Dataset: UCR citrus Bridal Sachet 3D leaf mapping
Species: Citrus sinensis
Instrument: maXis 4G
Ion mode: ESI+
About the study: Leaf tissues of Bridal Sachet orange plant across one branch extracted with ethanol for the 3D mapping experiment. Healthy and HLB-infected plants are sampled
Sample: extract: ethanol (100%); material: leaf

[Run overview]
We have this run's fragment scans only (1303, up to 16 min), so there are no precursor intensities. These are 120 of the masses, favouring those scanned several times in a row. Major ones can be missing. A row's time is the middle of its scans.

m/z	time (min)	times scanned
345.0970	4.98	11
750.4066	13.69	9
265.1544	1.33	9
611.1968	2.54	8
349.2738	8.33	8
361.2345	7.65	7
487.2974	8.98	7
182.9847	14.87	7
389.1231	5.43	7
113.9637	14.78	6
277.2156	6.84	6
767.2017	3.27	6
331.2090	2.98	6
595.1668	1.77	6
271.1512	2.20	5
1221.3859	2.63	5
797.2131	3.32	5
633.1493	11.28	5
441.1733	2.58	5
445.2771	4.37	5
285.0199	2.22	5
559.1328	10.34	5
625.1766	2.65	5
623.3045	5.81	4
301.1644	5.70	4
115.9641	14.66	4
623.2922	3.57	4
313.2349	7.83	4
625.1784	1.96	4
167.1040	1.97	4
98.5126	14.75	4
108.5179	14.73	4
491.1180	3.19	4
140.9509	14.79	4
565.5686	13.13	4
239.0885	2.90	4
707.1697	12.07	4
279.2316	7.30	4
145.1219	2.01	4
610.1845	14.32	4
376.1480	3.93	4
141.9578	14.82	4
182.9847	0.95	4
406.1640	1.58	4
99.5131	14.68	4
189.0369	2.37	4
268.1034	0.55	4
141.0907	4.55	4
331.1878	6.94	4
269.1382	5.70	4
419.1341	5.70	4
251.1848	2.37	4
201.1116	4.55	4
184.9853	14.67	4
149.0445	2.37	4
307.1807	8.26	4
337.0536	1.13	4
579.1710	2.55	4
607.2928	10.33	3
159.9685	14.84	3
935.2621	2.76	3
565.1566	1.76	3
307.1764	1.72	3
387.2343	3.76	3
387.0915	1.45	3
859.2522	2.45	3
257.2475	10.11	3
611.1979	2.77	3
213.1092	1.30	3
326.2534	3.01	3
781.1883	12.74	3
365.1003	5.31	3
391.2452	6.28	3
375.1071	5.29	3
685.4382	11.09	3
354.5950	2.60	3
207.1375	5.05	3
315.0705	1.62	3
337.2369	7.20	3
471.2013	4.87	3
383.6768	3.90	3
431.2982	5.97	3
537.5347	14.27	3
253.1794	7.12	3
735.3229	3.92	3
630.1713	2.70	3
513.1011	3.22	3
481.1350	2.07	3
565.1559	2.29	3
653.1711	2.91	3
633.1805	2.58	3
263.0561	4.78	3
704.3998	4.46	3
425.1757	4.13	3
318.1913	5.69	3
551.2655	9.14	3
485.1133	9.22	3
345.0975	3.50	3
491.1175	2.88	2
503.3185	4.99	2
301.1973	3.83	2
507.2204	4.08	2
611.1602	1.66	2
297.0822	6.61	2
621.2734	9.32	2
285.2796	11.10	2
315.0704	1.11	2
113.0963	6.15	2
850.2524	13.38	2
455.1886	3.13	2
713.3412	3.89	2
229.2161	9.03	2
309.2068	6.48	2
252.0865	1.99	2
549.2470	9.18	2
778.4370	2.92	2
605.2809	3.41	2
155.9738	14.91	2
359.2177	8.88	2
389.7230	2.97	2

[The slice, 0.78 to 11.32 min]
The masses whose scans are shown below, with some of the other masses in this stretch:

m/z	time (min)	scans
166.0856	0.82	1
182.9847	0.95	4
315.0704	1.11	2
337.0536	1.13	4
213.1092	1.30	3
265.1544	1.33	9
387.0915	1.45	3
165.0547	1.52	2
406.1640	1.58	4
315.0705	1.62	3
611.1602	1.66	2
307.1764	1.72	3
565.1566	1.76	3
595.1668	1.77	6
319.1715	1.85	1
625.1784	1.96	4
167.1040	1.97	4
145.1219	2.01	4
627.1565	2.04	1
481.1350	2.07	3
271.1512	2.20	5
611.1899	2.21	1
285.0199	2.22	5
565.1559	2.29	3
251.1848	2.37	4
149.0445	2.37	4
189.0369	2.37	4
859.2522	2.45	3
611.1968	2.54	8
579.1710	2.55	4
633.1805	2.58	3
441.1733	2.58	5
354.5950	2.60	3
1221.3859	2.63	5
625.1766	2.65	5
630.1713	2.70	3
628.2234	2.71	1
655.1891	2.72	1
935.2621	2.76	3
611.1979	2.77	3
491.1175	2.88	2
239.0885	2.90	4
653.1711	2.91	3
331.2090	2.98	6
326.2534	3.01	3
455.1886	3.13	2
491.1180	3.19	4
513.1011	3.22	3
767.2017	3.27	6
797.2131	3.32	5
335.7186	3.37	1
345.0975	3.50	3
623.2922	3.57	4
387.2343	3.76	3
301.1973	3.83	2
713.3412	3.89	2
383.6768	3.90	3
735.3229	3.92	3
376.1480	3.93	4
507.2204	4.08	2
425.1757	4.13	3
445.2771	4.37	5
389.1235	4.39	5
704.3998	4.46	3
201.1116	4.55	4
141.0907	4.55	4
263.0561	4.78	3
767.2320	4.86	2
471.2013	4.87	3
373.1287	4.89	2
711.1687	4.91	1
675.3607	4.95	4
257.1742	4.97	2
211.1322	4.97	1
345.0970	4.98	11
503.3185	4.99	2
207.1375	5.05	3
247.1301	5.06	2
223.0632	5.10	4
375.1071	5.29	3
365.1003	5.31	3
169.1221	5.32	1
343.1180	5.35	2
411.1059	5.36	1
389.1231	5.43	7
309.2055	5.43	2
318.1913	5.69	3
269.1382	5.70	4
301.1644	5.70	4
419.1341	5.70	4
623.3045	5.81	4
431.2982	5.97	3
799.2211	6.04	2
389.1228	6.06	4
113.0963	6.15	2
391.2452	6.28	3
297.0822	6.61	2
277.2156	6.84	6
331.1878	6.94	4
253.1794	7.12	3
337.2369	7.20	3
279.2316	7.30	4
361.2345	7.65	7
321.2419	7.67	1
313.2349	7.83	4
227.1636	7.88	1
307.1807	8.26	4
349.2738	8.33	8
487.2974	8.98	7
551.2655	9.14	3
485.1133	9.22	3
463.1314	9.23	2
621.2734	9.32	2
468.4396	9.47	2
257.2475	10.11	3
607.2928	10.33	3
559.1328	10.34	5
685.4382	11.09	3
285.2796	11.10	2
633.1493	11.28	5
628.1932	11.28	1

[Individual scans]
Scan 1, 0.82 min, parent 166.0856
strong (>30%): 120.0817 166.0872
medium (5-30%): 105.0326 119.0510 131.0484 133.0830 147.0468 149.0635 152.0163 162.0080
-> Likely formula C9H11NO2 ([M+H]+, ion C9H12NO2+).
Fragment ions:
  166.0872: C9H12NO2+ (precursor)
  131.0484: C9H7O+ (H2O + NH3 lost)
  120.0817: C8H10N+ (CH2O2 lost)
  105.0326: C7H5O+ (C2H7NO lost)

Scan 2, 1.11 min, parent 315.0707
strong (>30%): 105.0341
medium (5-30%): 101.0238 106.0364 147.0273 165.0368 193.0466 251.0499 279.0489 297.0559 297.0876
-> Ion formula C13H15O9+; adduct and structure open. Another ion of the same compound would help confirm this.
Fragment ions:
  279.0489: C13H11O7+ (2 H2O lost)
  147.0273: C5H7O5+ (C8H8O4 lost)
  105.0341: C7H5O+
  101.0238: C4H5O3+

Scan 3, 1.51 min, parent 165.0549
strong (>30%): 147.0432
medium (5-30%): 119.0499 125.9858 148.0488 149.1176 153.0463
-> Ion formula C9H9O3+; adduct and structure open. Likely class: Cinnamic acids and derivatives.
Fragment ions:
  147.0432: C9H7O2+ (H2O lost)
  119.0499: C8H7O+ (CH2O2 lost)

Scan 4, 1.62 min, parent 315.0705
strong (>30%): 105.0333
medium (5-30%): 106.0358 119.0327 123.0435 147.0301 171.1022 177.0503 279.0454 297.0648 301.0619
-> Ion formula C13H15O9+; adduct and structure open. Another ion of the same compound would help confirm this.
Fragment ions:
  123.0435: C7H7O2+ (C6H8O7 lost)
  119.0327: C4H7O4+ (C9H8O5 lost)
  105.0333: C7H5O+

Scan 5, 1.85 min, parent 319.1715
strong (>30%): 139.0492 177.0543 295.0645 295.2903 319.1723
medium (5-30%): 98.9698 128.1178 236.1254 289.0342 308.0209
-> Ion formula probably C13H28NaO7+. Another ion of the same compound would help confirm this. Some main peaks are unassigned, so the spectrum may be mixed.

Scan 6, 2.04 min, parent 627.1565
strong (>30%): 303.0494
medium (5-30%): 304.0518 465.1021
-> Likely formula C27H30O17 ([M+H]+, ion C27H31O17+). Likely class: Flavonoids.
Fragment ions:
  465.1021: C21H21O12+ (C6H10O5 lost)
  303.0494: C15H11O7+
Chance of each structure for C27H30O17 [M+H]+:
  24% q-Gal-glu, O=c1c(OC2OC(CO)C(O)C(O)C2O)c(-c2ccc(O)c(O)c2)oc2cc(OC3OC(CO)C(O)C(O)C3O)cc(O)c12
  7% Quercetin 3-gentiobioside, O=c1c(OC2OC(COC3OC(CO)C(O)C(O)C3O)C(O)C(O)C2O)c(-c2ccc(O)c(O)c2)oc2cc(O)cc(O)c12
  7% Quercetin 3-O-sophoroside, O=c1c(OC2OC(CO)C(O)C(O)C2OC2OC(CO)C(O)C(O)C2O)c(-c2ccc(O)c(O)c2)oc2cc(O)cc(O)c12
  4% Quercetin-3,4'-O-di-beta-glucoside, O=c1c(OC2OC(CO)C(O)C(O)C2O)c(-c2ccc(OC3OC(CO)C(O)C(O)C3O)c(O)c2)oc2cc(O)cc(O)c12
  4% Quercetin 3-beta-laminaribioside, O=c1c(OC2OC(CO)C(O)C(OC3OC(CO)C(O)C(O)C3O)C2O)c(-c2ccc(O)c(O)c2)oc2cc(O)cc(O)c12
  54% something else

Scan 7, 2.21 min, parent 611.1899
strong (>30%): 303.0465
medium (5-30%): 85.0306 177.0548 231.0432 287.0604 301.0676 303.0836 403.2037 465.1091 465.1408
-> Likely formula C28H34O15 ([M+H]+, ion C28H35O15+). A better scan would help confirm this.
Fragment ions:
  465.1408: C22H25O11+ (C6H10O4 lost)
  303.0836: C16H15O6+
  303.0465: C15H11O7+
  301.0676: C16H13O6+
  287.0604: C8H15O11+
  177.0548: C10H9O3+
Chance of each structure for C28H34O15 [M+H]+:
  6% Hesperidin, COc1ccc(C2CC(=O)c3c(O)cc(OC4OC(COC5OC(C)C(O)C(O)C5O)C(O)C(O)C4O)cc3O2)cc1O
  4% Neohesperidin, COc1ccc(C2CC(=O)c3c(O)cc(OC4OC(CO)C(O)C(O)C4OC4OC(C)C(O)C(O)C4O)cc3O2)cc1O
  4% COc1cc(O)cc(C2CC(=O)c3c(O)cc(OC4OC(CO)C(O)C(O)C4OC4OC(C)C(O)C(O)C4O)cc3O2)c1
  86% something else

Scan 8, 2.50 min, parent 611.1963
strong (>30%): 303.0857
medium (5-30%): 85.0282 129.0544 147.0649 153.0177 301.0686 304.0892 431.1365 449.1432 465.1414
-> Formula C28H34O15, ion [M+H]+. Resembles Hesperidin (COc1ccc(C2CC(=O)c3c(O)cc(OC4OC(COC5OC(C)C(O)C(O)C5O)C(O)C(O)C4O)cc3O2)cc1O) but not peak for peak; possibly an isomer. Could also be Neohesperidin (COc1ccc(C2CC(=O)c3c(O)cc(OC4OC(CO)C(O)C(O)C4OC4OC(C)C(O)C(O)C4O)cc3O2)cc1O). Belongs to Flavonoids.
Fragment ions:
  465.1414: C22H25O11+ (C6H10O4 lost)
  449.1432: C22H25O10+ (C6H10O5 lost)
  431.1365: C15H27O14+ (C13H8O lost)
  303.0857: C16H15O6+
  153.0177: C7H5O4+
  147.0649: C6H11O4+
  129.0544: C6H9O3+
  85.0282: C4H5O2+

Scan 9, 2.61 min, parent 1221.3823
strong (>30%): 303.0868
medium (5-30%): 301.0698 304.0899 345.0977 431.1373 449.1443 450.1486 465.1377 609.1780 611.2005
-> Ion formula C56H69O30+; adduct and structure open.
Fragment ions:
  465.1377: C22H25O11+
  345.0977: C18H17O7+
  303.0868: C16H15O6+
  301.0698: C16H13O6+

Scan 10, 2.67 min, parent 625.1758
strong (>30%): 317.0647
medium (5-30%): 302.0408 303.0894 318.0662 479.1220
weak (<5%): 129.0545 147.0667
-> C28H32O16, [M+H]+: isorhamnetin-3-O-rutinoside or an isomer (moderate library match). COc1cc(-c2oc3cc(O)cc(O)c3c(=O)c2OC2OC(COC3OC(C)C(O)C(O)C3O)C(O)C(O)C2O)ccc1O The isomer Isorhamnetin 3-O-neohesperidoside (COc1cc(-c2oc3cc(O)cc(O)c3c(=O)c2OC2OC(CO)C(O)C(O)C2OC2OC(C)C(O)C(O)C2O)ccc1O) fits about as well.
Fragment ions:
  317.0647: C16H13O7+
  129.0545: C6H9O3+

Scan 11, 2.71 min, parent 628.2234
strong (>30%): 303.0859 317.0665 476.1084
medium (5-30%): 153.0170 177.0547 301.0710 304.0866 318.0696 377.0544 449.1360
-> Ion formula C28H38NO15+; adduct and structure open.
Fragment ions:
  377.0544: C10H17O15+
  303.0859: C16H15O6+
  301.0710: C16H13O6+
  177.0547: C10H9O3+
  153.0170: C7H5O4+

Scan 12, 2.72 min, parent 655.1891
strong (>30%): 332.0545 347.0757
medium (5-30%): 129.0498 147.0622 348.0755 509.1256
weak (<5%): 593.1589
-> Ion formula C29H35O17+; adduct and structure open.
Fragment ions:
  509.1256: C23H25O13+ (C6H10O4 lost)
  347.0757: C17H15O8+

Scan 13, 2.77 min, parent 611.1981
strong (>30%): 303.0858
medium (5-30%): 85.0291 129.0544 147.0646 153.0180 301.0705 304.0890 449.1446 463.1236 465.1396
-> Tentative: Hesperidin (C28H34O15, [M+H]+), COc1ccc(C2CC(=O)c3c(O)cc(OC4OC(COC5OC(C)C(O)C(O)C5O)C(O)C(O)C4O)cc3O2)cc1O, or a close isomer. Alternative with the same formula: Neohesperidin (COc1ccc(C2CC(=O)c3c(O)cc(OC4OC(CO)C(O)C(O)C4OC4OC(C)C(O)C(O)C4O)cc3O2)cc1O). Class: Phenylpropanoids and polyketides / Flavonoids.
Fragment ions:
  465.1396: C22H25O11+ (C6H10O4 lost)
  449.1446: C22H25O10+ (C6H10O5 lost)
  303.0858: C16H15O6+
  153.0180: C7H5O4+
  147.0646: C6H11O4+
  129.0544: C6H9O3+
  85.0291: C4H5O2+

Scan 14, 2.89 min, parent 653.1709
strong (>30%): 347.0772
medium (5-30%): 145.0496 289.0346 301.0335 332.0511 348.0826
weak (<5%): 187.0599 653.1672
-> Ion formula C29H33O17+; adduct and structure open.
Fragment ions:
  653.1672: C29H33O17+ (precursor)
  347.0772: C17H15O8+
  301.0335: C15H9O7+
  289.0346: C14H9O7+
  187.0599: C8H11O5+
  145.0496: C6H9O4+

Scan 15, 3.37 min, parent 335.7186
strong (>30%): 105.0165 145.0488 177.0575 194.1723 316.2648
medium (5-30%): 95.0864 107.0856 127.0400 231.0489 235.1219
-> No confident formula. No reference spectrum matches.

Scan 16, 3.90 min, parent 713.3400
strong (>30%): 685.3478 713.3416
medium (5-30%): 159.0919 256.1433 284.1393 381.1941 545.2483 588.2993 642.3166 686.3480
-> Likely formula C37H44N8O7 ([M+H]+, ion C37H45N8O7+). Likely class: Carboxylic acids and derivatives.
Fragment ions:
  713.3416: C37H45N8O7+ (precursor)
  685.3478: C36H45N8O6+ (CO lost)
  284.1393: C16H18N3O2+
  256.1433: C15H18N3O+
  159.0919: C10H11N2+
Chance of each structure for C37H44N8O7 [M+H]+:
  21% CC1NC(=O)CNC(=O)CNC(=O)C(Cc2ccccc2)NC(=O)C(Cc2c[nH]c3ccccc23)NC(=O)C2CCCN2C(=O)C2CCCN2C1=O (in silico)
  79% something else

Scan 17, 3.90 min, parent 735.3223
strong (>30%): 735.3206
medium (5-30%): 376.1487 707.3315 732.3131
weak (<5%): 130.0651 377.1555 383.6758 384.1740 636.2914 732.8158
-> Appears at about the same time as scan 16, and the two masses fit one molecule, C37H44N8O7, as [M+H]+ there and [M+Na]+ here. Tentatively Citrusin II, CC1NC(=O)C2CCCN2C(=O)CNC(=O)CNC(=O)C(Cc2c[nH]c3ccccc23)NC(=O)C(Cc2ccccc2)NC(=O)C2CCCN2C1=O or a related isomer (C37H44N8O7, [M+Na]+). A better scan would help confirm this.
Fragment ions:
  735.3206: C37H44N8NaO7+ (precursor)
  707.3315: C36H44N8NaO6+ (CO lost)
  130.0651: C9H8N+

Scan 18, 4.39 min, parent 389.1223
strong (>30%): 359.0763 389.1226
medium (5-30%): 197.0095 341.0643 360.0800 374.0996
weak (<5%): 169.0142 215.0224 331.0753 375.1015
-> [M+H]+ of C20H20O8: 5-Demethylnobiletin, COc1ccc(-c2cc(=O)c3c(O)c(OC)c(OC)c(OC)c3o2)cc1OC, or an isomer much like it. Likely class: Flavonoids.
Fragment ions:
  389.1226: C20H21O8+ (precursor)
  359.0763: C18H15O8+ (C2H6 lost)
  341.0643: C18H13O7+
  169.0142: C7H5O5+
Chance of each structure for C20H20O8 [M+H]+:
  24% 5-Demethylnobiletin, COc1ccc(-c2cc(=O)c3c(O)c(OC)c(OC)c(OC)c3o2)cc1OC
  7% UNII-8YB4C23QVN, COc1ccc(-c2cc(=O)c3c(OC)c(OC)c(O)c(OC)c3o2)cc1OC
  69% something else

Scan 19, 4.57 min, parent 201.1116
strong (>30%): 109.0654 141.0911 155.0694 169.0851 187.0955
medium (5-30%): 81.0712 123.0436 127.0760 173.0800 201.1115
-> Likely formula C10H16O4 ([M+H]+, ion C10H17O4+).
Fragment ions:
  201.1115: C10H17O4+ (precursor)
  187.0955: C9H15O4+ (CH2 lost)
  173.0800: C8H13O4+ (C2H4 lost)
  169.0851: C9H13O3+ (CH4O lost)
  155.0694: C8H11O3+ (C2H6O lost)
  141.0911: C8H13O2+ (C2H4O2 lost)
  127.0760: C7H11O2+ (C3H6O2 lost)
  123.0436: C7H7O2+
  109.0654: C7H9O+ (C3H8O3 lost)
Chance of each structure for C10H16O4 [M+H]+:
  21% dimethyl cyclohexanedicarboxylate, COC(=O)C1CCC(C(=O)OC)CC1
  8% dimethyl cyclohexane-1,1-dicarboxylate, COC(=O)C1(C(=O)OC)CCCCC1
  4% dimethyl (1R,2R)-cyclohexane-1,2-dicarboxylate, COC(=O)C1CCCCC1C(=O)OC
  4% dimethyl 3-methylcyclopentane-1,1-dicarboxylate, COC(=O)C1(C(=O)OC)CCC(C)C1
  63% something else

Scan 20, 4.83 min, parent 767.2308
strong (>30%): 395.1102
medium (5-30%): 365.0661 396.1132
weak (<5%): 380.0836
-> Ion formula C40H40NaO14+; adduct and structure open.

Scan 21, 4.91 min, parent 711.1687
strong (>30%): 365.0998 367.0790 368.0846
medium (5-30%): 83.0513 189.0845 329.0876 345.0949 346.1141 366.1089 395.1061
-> Ion formula probably C36H32NaO14+. A better scan would help confirm this.
Fragment ions:
  329.0876: C14H17O9+

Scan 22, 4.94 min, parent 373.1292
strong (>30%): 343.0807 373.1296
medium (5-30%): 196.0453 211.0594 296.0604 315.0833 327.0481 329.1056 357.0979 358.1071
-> Tentatively Sinensetin, COc1ccc(-c2cc(=O)c3c(OC)c(OC)c(OC)cc3o2)cc1OC or a related isomer (C20H20O7, [M+H]+). Likely class: Flavonoids.
Fragment ions:
  373.1296: C20H21O7+ (precursor)
  357.0979: C19H17O7+ (CH4 lost)
  343.0807: C18H15O7+ (C2H6 lost)
  315.0833: C17H15O6+ (C3H6O lost)
  211.0594: C10H11O5+ (C10H10O2 lost)
Chance of each structure for C20H20O7 [M+H]+:
  36% Sinensetin, COc1ccc(-c2cc(=O)c3c(OC)c(OC)c(OC)cc3o2)cc1OC
  64% something else

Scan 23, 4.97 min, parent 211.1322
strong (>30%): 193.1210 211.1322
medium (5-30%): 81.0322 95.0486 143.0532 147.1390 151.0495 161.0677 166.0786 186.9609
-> Ion formula C12H19O3+; adduct and structure open.

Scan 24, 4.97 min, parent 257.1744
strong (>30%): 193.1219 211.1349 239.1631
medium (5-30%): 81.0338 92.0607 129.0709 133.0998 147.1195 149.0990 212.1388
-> Ion formula probably C14H25O4+. A better scan would help confirm this.

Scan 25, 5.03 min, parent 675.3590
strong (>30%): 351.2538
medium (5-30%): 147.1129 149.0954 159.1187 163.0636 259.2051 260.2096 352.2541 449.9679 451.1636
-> Ion formula probably C33H55O14+. A better scan would help confirm this.
Fragment ions:
  351.2538: C21H35O4+
  259.2051: C18H27O+
  149.0954: C10H13O+

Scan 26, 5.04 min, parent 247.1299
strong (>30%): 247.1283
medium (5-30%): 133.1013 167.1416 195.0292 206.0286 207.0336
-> Ion formula C13H20NaO3+; adduct and structure open. Another ion of the same compound would help confirm this.

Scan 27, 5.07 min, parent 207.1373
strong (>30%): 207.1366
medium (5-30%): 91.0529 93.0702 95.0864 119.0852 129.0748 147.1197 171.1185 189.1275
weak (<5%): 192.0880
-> Ion formula C13H19O2+; adduct and structure open.

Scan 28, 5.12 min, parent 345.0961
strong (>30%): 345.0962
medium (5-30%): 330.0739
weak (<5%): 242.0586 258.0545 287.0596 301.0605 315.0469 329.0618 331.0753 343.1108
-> Likely formula C18H16O7 ([M+H]+, ion C18H17O7+). Likely class: Flavonoids.
Fragment ions:
  345.0962: C18H17O7+ (precursor)
  329.0618: C17H13O7+ (CH4 lost)
  315.0469: C16H11O7+ (C2H6 lost)
Chance of each structure for C18H16O7 [M+H]+:
  7% Cirsilineol, COc1cc(-c2cc(=O)c3c(O)c(OC)c(OC)cc3o2)ccc1O
  5% COc1ccc(-c2oc3cc(O)c(C)c(O)c3c(=O)c2OC)cc1O
  4% Eupatorin, COc1ccc(-c2cc(=O)c3c(O)c(OC)c(OC)cc3o2)cc1O
  3% Pachypodol, COc1cc(O)c2c(=O)c(OC)c(-c3ccc(O)c(OC)c3)oc2c1
  81% something else

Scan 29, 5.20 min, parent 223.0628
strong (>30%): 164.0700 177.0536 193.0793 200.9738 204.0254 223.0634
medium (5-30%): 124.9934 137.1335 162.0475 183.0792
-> Likely iron adduct ion: FeC7H19O4+. A better scan would help confirm this.

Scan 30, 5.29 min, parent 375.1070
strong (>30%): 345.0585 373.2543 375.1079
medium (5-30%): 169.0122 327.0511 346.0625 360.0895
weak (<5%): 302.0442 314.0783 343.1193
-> Likely formula C19H18O8 ([M+H]+, ion C19H19O8+). A better scan would help confirm this.
Fragment ions:
  375.1079: C19H19O8+ (precursor)
  345.0585: C17H13O8+ (C2H6 lost)
  327.0511: C17H11O7+
  169.0122: C7H5O5+

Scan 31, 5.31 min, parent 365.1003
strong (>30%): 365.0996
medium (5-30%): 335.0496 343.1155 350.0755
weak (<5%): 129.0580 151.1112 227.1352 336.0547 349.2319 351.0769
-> Ion formula probably C19H18NaO6+.

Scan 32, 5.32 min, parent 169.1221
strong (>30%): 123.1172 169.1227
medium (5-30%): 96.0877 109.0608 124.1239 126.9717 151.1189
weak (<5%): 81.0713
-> Ion formula C10H17O2+; adduct and structure open. A better scan would help confirm this.
Fragment ions:
  169.1227: C10H17O2+ (precursor)
  123.1172: C9H15+ (CH2O2 lost)
Chance of each structure:
  26% Cyclobutyrol, CCC(C(=O)O)C1(O)CCCCC1 as [M+H-H2O]+
  4% cicrotoic acid, CC(=CC(=O)O)C1CCCCC1 as [M+H]+
  4% CC1CC2CCCC2(C)C(=O)O1 as [M+H]+
  66% something else

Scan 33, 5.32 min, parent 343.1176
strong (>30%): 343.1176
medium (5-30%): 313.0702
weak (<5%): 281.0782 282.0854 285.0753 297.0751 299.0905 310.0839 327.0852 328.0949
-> Level 3: C19H18O6 | [M+H]+ | Scutellarein tetramethyl ether or isomer | COc1ccc(-c2cc(=O)c3c(OC)c(OC)c(OC)cc3o2)cc1 Alternative with the same formula: 7,3',4',5'-tetramethoxyflavone (COc1ccc2c(=O)cc(-c3cc(OC)c(OC)c(OC)c3)oc2c1). (Phenylpropanoids and polyketides / Flavonoids).
Fragment ions:
  343.1176: C19H19O6+ (precursor)
  327.0852: C18H15O6+ (CH4 lost)
  313.0702: C17H13O6+ (C2H6 lost)
  299.0905: C17H15O5+ (C2H4O lost)
  297.0751: C17H13O5+ (C2H6O lost)
  285.0753: C16H13O5+ (C3H6O lost)
  281.0782: C17H13O4+ (C2H6O2 lost)

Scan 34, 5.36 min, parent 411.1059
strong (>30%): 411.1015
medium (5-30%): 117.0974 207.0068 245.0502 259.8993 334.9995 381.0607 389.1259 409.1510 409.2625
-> Ion formula probably C20H20NaO8+. A better scan would help confirm this.

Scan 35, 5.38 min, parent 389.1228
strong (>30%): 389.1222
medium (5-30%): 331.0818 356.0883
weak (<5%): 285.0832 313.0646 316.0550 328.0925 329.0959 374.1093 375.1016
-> Tentatively Artemetin, COc1ccc(-c2oc3cc(OC)c(OC)c(O)c3c(=O)c2OC)cc1OC or a related isomer (C20H20O8, [M+H]+). Likely class: Flavonoids.
Fragment ions:
  389.1222: C20H21O8+ (precursor)
  331.0818: C17H15O7+ (C3H6O lost)
Chance of each structure for C20H20O8 [M+H]+:
  9% Artemetin, COc1ccc(-c2oc3cc(OC)c(OC)c(O)c3c(=O)c2OC)cc1OC
  4% 2'-Hydroxy-3,5,7,4',5'-pentamethoxyflavone, COc1cc(OC)c2c(=O)c(OC)c(-c3cc(OC)c(OC)cc3O)oc2c1
  4% COc1cc(OC)cc(-c2oc3cc(OC)c(O)c(OC)c3c(=O)c2OC)c1
  4% 4'-Hydroxy-3,5,6,7,3'-pentamethoxyflavone, COc1cc(-c2oc3cc(OC)c(OC)c(OC)c3c(=O)c2OC)ccc1O
  3% COc1ccc(-c2oc3c(OC)c(CO)cc(O)c3c(=O)c2OC)cc1OC
  76% something else

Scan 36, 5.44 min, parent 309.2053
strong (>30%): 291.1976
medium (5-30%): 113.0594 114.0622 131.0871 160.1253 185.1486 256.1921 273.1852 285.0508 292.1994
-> Ion formula probably C18H29O4+.

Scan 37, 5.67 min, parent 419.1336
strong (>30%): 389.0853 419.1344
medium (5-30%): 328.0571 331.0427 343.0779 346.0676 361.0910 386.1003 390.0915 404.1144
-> Tentatively 7-Hydroxy-3,3',4',5,6,8-hexamethoxyflavone, COc1ccc(-c2oc3c(OC)c(O)c(OC)c(OC)c3c(=O)c2OC)cc1OC or a related isomer (C21H22O9, [M+H]+). Likely class: Flavonoids.
Fragment ions:
  419.1344: C21H23O9+ (precursor)
  389.0853: C19H17O9+ (C2H6 lost)
  361.0910: C18H17O8+ (C3H6O lost)
  343.0779: C18H15O7+ (C3H8O2 lost)
  331.0427: C16H11O8+ (C5H12O lost)

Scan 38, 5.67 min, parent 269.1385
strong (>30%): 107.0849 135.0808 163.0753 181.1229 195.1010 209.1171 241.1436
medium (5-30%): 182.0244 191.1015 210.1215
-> Ion formula C14H21O5+; adduct and structure open.
Fragment ions:
  241.1436: C13H21O4+ (CO lost)
  209.1171: C12H17O3+ (C2H4O2 lost)
  195.1010: C11H15O3+ (C3H6O2 lost)
  181.1229: C11H17O2+ (C3H4O3 lost)
  163.0753: C10H11O2+ (C4H10O3 lost)
  135.0808: C9H11O+ (C5H10O4 lost)
  107.0849: C8H11+ (C6H10O5 lost)

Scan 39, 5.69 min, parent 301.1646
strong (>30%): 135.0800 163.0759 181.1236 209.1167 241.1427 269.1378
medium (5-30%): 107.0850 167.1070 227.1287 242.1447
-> Likely formula C15H24O6 ([M+H]+, ion C15H25O6+).
Fragment ions:
  269.1378: C14H21O5+ (CH4O lost)
  241.1427: C13H21O4+ (C2H4O2 lost)
  227.1287: C12H19O4+ (C3H6O2 lost)
  209.1167: C12H17O3+ (C3H8O3 lost)
  167.1070: C10H15O2+ (C5H10O4 lost)
  163.0759: C10H11O2+
  135.0800: C9H11O+ (C6H14O5 lost)
  107.0850: C8H11+ (C7H14O6 lost)

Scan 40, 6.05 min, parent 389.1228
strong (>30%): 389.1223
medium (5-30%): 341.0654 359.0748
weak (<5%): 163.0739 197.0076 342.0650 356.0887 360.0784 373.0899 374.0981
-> Putatively 5-Demethylnobiletin (C20H20O8, [M+H]+): COc1ccc(-c2cc(=O)c3c(O)c(OC)c(OC)c(OC)c3o2)cc1OC. (Phenylpropanoids and polyketides / Flavonoids).
Fragment ions:
  389.1223: C20H21O8+ (precursor)
  373.0899: C19H17O8+ (CH4 lost)
  359.0748: C18H15O8+ (C2H6 lost)
  341.0654: C18H13O7+
  197.0076: C8H5O6+ (C12H16O2 lost)
  163.0739: C10H11O2+

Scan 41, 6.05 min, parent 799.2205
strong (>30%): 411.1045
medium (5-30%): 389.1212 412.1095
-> Comes out with scan 40, and the two masses fit one molecule, C20H20O8, as [M+H]+ there and [2M+Na]+ here. So this ion is probably C40H40NaO16+.

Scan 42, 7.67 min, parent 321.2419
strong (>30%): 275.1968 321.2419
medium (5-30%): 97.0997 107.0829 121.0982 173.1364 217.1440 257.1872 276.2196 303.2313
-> Ion formula C20H33O3+; adduct and structure open.
Fragment ions:
  321.2419: C20H33O3+ (precursor)
  303.2313: C20H31O2+ (H2O lost)
  275.1968: C18H27O2+ (C2H6O lost)
  257.1872: C18H25O+
  97.0997: C7H13+

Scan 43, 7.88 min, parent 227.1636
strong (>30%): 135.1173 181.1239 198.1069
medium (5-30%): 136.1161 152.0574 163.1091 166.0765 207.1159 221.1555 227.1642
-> Ion formula probably C13H23O3+. Some main peaks are unassigned, so the spectrum may be mixed.

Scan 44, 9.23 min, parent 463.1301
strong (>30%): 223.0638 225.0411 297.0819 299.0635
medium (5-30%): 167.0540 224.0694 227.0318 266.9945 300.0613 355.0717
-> Reads as siloxane background ion.

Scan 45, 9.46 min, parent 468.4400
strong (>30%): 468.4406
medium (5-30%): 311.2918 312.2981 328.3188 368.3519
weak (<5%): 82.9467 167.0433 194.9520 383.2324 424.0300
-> Ion formula probably C29H58NO3+.
Fragment ions:
  468.4406: C29H58NO3+ (precursor)
  368.3519: C23H46NO2+ (C6H12O lost)
  328.3188: C20H42NO2+ (C9H16O lost)
  311.2918: C20H39O2+ (C9H19NO lost)
Chance of each structure for C29H57NO3 [M+H]+:
  13% CCCCCCCCCCCCCCCCCC(=O)OCCN1C(C)(C)CC(O)CC1(C)C
  5% CCCCCCCCCCCCCCCCCCOC(=O)CN1C(C)(C)CC(O)CC1(C)C
  82% something else

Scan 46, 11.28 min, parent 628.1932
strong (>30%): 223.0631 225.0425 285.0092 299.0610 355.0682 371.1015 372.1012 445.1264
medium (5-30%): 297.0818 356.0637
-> The ion is best explained as C27H34NO16+.
Fragment ions:
  445.1264: C26H21O7+
  356.0637: C7H18NO15+
  299.0610: C9H15O11+
  297.0818: C10H17O10+
  285.0092: C7H9O12+

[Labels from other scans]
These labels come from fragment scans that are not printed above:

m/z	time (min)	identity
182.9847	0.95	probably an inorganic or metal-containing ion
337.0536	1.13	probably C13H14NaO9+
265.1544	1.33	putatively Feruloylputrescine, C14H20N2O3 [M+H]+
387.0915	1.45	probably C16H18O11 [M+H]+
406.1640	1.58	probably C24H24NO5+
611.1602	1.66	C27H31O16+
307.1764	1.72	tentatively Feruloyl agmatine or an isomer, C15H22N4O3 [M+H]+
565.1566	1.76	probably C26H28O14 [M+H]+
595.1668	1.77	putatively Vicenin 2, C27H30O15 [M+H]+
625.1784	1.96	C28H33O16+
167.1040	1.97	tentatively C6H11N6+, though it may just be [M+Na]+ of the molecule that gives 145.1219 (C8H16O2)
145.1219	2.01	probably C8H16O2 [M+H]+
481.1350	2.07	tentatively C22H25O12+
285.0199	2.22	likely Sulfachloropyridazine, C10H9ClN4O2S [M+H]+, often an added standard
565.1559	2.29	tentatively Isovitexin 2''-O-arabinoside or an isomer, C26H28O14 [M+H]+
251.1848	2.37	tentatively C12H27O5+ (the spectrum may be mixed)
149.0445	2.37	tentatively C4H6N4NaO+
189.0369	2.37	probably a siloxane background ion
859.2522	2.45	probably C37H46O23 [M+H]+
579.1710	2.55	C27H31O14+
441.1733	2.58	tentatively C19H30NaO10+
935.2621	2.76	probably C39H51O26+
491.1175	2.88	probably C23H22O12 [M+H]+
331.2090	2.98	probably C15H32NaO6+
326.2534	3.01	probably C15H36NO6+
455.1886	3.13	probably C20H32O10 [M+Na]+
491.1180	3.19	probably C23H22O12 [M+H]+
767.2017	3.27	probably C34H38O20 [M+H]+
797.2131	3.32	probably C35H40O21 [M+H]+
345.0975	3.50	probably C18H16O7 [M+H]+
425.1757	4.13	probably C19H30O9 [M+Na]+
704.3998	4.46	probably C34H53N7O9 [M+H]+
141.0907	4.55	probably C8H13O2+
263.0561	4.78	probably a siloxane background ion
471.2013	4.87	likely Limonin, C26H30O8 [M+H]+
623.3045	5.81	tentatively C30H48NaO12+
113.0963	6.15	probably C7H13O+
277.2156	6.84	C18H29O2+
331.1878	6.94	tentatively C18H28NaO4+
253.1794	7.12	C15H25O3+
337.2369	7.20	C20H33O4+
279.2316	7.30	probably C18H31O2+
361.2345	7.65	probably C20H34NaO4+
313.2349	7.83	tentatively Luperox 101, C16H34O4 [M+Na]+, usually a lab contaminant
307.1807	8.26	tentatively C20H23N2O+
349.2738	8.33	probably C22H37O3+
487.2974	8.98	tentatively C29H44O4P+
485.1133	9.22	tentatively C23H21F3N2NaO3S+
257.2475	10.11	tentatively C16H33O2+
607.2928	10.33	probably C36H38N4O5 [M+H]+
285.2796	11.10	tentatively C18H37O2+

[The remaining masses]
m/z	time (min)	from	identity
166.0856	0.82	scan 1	probably C9H11NO2 [M+H]+
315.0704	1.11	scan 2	probably C13H15O9+
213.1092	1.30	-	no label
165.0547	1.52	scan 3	C9H9O3+
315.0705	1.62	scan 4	probably C13H15O9+
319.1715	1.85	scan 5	tentatively C13H28NaO7+ (the spectrum may be mixed)
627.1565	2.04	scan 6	probably C27H30O17 [M+H]+
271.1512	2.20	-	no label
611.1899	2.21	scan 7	probably C28H34O15 [M+H]+
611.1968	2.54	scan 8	tentatively Hesperidin or an isomer, C28H34O15 [M+H]+
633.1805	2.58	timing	probably [M+Na]+ of the molecule that gives 611.1968 (tentatively Hesperidin or an isomer)
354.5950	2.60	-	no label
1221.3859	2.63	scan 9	C56H69O30+
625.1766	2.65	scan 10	tentatively isorhamnetin-3-O-rutinoside or an isomer, C28H32O16 [M+H]+
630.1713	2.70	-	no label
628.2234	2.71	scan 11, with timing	probably [M+NH4]+ of the molecule that gives 611.1979 (tentatively Hesperidin or an isomer)
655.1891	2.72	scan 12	C29H35O17+
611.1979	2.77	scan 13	tentatively Hesperidin or an isomer, C28H34O15 [M+H]+
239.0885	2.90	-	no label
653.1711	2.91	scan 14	C29H33O17+
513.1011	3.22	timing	probably [M+Na]+ of the molecule that gives 491.1180 (C23H22O12)
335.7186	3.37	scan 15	no label
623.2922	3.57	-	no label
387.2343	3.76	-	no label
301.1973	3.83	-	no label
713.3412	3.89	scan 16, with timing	probably [M+H]+ of the molecule that gives 735.3229 (tentatively Citrusin II or an isomer)
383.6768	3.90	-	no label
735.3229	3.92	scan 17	tentatively Citrusin II or an isomer, C37H44N8O7 [M+Na]+
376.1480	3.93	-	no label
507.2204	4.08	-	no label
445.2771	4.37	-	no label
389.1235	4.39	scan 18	5-Demethylnobiletin or an isomer, C20H20O8 [M+H]+
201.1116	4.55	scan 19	probably C10H16O4 [M+H]+
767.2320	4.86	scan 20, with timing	probably [2M+Na]+ of the molecule that gives 373.1287 (tentatively Sinensetin or an isomer)
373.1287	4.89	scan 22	tentatively Sinensetin or an isomer, C20H20O7 [M+H]+
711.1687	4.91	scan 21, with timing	probably [2M+Na]+ of the molecule that gives 345.0970 (C18H16O7)
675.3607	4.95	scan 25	tentatively C33H55O14+
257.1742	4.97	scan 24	tentatively C14H25O4+
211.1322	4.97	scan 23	probably C12H19O3+
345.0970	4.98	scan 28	probably C18H16O7 [M+H]+
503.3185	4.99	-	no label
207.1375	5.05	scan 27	probably C13H19O2+
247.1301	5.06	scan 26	probably C13H20NaO3+
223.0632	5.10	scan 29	probably an iron adduct ion
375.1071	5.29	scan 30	probably C19H18O8 [M+H]+
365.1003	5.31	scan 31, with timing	probably [M+Na]+ of the molecule that gives 343.1180 (tentatively Scutellarein tetramethyl ether or an isomer)
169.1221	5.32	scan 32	probably C10H17O2+
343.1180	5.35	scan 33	tentatively Scutellarein tetramethyl ether or an isomer, C19H18O6 [M+H]+
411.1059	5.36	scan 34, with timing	probably [M+Na]+ of the molecule that gives 389.1231 (tentatively Artemetin or an isomer)
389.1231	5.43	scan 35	tentatively Artemetin or an isomer, C20H20O8 [M+H]+
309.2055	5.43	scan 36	tentatively C18H29O4+
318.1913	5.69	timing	probably [M+NH4]+ of the molecule that gives 301.1644 (C15H24O6)
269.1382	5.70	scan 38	C14H21O5+
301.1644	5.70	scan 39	probably C15H24O6 [M+H]+
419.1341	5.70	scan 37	tentatively 7-Hydroxy-3,3',4',5,6,8-hexamethoxyflavone or an isomer, C21H22O9 [M+H]+
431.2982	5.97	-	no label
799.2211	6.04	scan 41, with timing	probably [2M+Na]+ of the molecule that gives 389.1228 (putatively 5-Demethylnobiletin)
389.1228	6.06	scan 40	putatively 5-Demethylnobiletin, C20H20O8 [M+H]+
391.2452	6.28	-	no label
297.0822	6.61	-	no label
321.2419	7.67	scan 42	C20H33O3+
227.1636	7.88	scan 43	tentatively C13H23O3+ (the spectrum may be mixed)
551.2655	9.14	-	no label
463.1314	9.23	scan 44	probably a siloxane background ion
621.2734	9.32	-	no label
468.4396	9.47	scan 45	tentatively C29H58NO3+
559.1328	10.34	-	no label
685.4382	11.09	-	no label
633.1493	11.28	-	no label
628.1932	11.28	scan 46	C27H34NO16+

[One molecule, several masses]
- At 2.54 min, 2 masses probably come from one molecule, tentatively Hesperidin or an isomer (C28H34O15): 611.1968 [M+H]+ and 633.1805 [M+Na]+.
- At 2.77 min, 2 masses probably come from one molecule, tentatively Hesperidin or an isomer (C28H34O15): 611.1979 [M+H]+ and 628.2234 [M+NH4]+.
- At 3.19 min, 2 masses probably come from one molecule, C23H22O12: 491.1180 [M+H]+ and 513.1011 [M+Na]+.
- At 3.92 min, 2 masses probably come from one molecule, tentatively Citrusin II or an isomer (C37H44N8O7): 735.3229 [M+Na]+ and 713.3412 [M+H]+.
- At 4.89 min, 2 masses probably come from one molecule, tentatively Sinensetin or an isomer (C20H20O7): 373.1287 [M+H]+ and 767.2320 [2M+Na]+.
- At 4.98 min, 2 masses probably come from one molecule, C18H16O7: 345.0970 [M+H]+ and 711.1687 [2M+Na]+.
- At 5.35 min, 2 masses probably come from one molecule, tentatively Scutellarein tetramethyl ether or an isomer (C19H18O6): 343.1180 [M+H]+ and 365.1003 [M+Na]+.
- At 5.43 min, 2 masses probably come from one molecule, tentatively Artemetin or an isomer (C20H20O8): 389.1231 [M+H]+ and 411.1059 [M+Na]+.
- At 5.70 min, 2 masses probably come from one molecule, C15H24O6: 301.1644 [M+H]+ and 318.1913 [M+NH4]+.
- At 6.06 min, 2 masses probably come from one molecule, putatively 5-Demethylnobiletin (C20H20O8): 389.1228 [M+H]+ and 799.2211 [2M+Na]+.